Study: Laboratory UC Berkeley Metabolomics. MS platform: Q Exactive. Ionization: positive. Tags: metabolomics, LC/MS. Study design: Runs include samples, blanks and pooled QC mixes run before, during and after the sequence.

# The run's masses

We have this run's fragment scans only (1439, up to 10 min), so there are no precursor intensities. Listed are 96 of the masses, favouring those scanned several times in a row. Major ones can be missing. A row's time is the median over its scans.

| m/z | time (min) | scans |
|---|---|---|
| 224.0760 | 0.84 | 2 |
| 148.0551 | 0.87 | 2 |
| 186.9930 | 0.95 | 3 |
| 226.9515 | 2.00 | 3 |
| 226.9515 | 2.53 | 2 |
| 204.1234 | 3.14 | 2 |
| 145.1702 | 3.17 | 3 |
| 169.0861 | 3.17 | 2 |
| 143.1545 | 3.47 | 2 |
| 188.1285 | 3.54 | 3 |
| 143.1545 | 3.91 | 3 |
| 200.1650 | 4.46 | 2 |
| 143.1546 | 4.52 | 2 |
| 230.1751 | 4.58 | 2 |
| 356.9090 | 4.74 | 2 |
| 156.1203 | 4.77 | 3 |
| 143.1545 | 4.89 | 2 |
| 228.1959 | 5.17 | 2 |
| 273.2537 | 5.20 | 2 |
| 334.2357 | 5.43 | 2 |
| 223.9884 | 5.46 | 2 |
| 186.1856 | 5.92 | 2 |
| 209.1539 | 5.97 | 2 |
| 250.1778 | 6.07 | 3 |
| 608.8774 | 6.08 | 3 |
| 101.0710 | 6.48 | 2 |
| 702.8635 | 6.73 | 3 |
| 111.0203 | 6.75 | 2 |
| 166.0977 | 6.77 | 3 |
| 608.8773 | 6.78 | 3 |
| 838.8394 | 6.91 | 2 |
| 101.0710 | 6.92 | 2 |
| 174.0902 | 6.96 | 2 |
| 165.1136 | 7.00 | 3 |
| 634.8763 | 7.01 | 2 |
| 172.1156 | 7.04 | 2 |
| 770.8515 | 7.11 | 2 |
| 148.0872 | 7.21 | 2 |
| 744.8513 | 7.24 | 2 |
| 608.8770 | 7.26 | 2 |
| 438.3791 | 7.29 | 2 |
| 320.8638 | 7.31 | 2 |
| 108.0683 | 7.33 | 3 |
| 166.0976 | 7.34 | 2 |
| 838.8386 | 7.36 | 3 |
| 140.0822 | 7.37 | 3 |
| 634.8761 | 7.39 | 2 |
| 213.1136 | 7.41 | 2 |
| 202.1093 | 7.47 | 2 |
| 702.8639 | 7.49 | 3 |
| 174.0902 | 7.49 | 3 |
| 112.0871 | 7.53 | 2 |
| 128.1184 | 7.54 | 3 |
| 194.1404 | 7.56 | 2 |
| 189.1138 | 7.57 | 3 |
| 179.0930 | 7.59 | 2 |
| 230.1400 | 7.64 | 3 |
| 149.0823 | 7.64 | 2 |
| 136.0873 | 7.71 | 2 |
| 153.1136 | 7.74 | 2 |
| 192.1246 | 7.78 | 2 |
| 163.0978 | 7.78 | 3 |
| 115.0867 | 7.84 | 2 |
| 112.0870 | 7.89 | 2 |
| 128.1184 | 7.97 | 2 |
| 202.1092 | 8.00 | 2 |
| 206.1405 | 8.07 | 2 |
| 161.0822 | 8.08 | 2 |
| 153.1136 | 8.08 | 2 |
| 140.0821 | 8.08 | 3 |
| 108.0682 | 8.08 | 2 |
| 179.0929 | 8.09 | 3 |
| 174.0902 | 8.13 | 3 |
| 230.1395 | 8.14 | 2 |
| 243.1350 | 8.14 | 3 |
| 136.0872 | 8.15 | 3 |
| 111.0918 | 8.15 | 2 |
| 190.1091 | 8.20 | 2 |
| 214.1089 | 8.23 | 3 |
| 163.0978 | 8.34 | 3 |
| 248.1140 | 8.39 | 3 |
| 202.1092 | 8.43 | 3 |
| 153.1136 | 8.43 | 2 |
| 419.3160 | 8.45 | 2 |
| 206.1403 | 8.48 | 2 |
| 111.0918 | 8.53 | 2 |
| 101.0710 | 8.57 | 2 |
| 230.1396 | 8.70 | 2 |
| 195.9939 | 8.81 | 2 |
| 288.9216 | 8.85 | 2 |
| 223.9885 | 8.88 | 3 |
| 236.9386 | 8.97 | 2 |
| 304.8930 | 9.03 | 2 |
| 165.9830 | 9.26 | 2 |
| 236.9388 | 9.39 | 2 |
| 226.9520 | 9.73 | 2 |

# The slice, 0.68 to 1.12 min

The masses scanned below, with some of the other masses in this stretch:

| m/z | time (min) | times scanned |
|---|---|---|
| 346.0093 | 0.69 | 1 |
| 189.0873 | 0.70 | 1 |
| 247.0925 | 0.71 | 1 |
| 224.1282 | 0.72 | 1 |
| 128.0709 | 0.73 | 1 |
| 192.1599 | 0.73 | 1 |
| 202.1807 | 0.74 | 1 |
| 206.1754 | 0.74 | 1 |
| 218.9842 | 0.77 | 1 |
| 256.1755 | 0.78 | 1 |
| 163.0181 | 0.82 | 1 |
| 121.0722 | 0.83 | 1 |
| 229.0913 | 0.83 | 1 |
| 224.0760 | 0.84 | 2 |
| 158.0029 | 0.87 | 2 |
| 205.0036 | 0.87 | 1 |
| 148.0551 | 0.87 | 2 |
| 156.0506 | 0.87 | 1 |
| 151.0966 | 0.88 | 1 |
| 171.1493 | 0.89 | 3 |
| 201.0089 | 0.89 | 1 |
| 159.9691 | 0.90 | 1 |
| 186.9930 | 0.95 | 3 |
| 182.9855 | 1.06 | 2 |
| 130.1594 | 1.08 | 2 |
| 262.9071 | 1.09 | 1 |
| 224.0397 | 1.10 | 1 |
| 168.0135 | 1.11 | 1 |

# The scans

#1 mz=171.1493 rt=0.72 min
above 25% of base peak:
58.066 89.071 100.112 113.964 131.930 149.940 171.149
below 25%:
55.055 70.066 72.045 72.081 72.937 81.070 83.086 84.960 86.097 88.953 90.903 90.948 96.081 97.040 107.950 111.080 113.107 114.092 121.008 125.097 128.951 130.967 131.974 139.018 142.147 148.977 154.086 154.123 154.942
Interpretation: Ion C9H19N2O+, likely [M+H]+ of C9H18N2O; structure open.
Fragment ions:
171.149 C9H19N2O+ (precursor)
154.123 C9H16NO+
125.097 C8H13O+
114.092 C6H12NO+
113.107 C6H13N2+
111.080 C7H11O+
100.112 C6H14N+
96.081 C6H10N+
89.071 C3H9N2O+
86.097 C5H12N+
83.086 C6H11+
81.070 C6H9+
72.081 C4H10N+
72.045 C3H6NO+
70.066 C4H8N+
58.066 C3H8N+
55.055 C4H7+

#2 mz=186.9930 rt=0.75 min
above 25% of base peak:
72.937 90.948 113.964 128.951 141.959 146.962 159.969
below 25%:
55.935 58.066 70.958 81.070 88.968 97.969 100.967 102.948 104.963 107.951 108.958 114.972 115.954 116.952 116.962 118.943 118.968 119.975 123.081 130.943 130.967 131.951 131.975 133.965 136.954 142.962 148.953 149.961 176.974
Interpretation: Likely inorganic or metal-containing ion.

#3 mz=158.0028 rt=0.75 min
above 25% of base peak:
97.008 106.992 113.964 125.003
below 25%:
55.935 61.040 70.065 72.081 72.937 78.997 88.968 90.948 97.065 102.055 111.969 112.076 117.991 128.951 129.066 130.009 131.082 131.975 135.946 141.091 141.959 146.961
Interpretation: No confident match or formula.

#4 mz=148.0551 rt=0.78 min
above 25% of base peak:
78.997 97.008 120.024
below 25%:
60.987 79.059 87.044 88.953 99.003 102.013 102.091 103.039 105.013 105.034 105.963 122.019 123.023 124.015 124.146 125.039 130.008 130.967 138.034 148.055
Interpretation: Mass differences fit C2H4 to 120.024, C2H6O to 102.013. Fragments with one fitting formula: 87.044 C4H7O2+.

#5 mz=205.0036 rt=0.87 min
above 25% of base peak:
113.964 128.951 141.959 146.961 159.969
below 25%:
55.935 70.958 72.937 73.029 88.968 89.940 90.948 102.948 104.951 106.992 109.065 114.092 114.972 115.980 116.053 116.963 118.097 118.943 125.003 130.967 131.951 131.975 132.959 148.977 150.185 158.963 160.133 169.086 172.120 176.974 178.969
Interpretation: Likely inorganic or metal-containing ion.

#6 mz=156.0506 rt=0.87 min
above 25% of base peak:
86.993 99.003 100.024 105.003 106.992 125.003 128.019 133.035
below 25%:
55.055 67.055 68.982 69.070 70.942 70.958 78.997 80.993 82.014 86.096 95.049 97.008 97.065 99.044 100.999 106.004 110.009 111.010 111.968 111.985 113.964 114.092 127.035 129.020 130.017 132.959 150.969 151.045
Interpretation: Mass differences fit C2H4 to 128.019, C2H6O to 110.009.

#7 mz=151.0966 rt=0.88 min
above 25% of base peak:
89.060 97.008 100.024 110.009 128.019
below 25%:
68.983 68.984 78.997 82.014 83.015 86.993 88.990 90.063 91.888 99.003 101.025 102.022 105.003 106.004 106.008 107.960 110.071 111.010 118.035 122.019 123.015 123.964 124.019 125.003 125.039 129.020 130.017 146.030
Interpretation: Ion C6H15O4+, likely [M+H]+ of C6H14O4; structure open. Some main peaks are unassigned, so the spectrum may be mixed.

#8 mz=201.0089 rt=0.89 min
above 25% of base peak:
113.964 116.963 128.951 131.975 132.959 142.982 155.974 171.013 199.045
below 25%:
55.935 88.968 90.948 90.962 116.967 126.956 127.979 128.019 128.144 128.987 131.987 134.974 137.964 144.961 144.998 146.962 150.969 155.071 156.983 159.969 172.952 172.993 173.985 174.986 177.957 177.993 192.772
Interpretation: Likely inorganic or metal-containing ion.

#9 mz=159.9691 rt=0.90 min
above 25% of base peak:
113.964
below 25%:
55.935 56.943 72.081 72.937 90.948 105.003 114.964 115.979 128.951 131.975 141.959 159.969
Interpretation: Likely inorganic or metal-containing ion.

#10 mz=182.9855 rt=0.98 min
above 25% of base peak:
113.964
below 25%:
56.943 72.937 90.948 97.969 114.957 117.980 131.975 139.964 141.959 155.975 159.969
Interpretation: Likely inorganic or metal-containing ion.

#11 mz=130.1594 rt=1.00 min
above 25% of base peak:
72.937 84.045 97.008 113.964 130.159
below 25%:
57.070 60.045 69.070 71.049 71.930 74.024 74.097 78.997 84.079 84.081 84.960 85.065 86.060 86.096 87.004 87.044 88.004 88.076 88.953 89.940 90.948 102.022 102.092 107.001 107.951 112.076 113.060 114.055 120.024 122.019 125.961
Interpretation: Composition C8H20N+; not identified further. This scan alone may not settle the call. Some main peaks are unassigned, so the spectrum may be mixed.

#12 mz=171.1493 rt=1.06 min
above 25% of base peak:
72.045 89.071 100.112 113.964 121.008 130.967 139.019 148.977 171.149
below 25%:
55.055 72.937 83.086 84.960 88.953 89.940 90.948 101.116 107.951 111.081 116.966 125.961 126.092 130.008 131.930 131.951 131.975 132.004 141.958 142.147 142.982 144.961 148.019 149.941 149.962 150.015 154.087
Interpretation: Ion C9H19N2O+, likely [M+H]+ of C9H18N2O; structure open. Some main peaks are unassigned, so the spectrum may be mixed.

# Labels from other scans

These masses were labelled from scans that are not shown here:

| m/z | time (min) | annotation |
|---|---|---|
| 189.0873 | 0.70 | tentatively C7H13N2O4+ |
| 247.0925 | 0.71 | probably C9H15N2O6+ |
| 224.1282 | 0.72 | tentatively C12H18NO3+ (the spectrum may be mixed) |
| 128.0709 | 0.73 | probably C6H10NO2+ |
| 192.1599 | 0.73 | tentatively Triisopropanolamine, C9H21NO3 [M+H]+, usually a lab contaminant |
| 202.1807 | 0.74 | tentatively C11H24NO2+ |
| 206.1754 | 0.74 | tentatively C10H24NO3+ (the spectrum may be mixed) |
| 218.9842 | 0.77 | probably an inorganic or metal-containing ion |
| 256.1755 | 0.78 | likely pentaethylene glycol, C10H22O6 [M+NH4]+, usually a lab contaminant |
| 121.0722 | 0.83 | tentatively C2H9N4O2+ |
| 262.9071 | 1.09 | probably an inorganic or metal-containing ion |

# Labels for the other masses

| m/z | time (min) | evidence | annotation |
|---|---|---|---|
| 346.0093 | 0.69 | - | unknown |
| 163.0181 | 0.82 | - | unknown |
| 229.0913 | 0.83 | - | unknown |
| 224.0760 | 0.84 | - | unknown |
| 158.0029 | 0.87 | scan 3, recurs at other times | unknown (perhaps background, or a peak's tail) |
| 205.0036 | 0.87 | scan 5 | probably an inorganic or metal-containing ion |
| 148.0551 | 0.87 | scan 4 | unknown |
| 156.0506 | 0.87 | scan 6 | unknown |
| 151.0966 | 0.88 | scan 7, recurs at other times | probably C6H14O4 [M+H]+ (the spectrum may be mixed) (perhaps background, or a peak's tail) |
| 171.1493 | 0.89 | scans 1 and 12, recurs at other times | probably C9H18N2O [M+H]+ (perhaps background, or a peak's tail) |
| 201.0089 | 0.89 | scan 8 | probably an inorganic or metal-containing ion |
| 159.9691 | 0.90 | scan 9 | probably an inorganic or metal-containing ion |
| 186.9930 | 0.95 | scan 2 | probably an inorganic or metal-containing ion |
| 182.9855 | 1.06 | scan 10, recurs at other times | probably an inorganic or metal-containing ion (perhaps background, or a peak's tail) |
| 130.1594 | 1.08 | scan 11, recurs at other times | probably C8H20N+ (the spectrum may be mixed) (perhaps background, or a peak's tail) |
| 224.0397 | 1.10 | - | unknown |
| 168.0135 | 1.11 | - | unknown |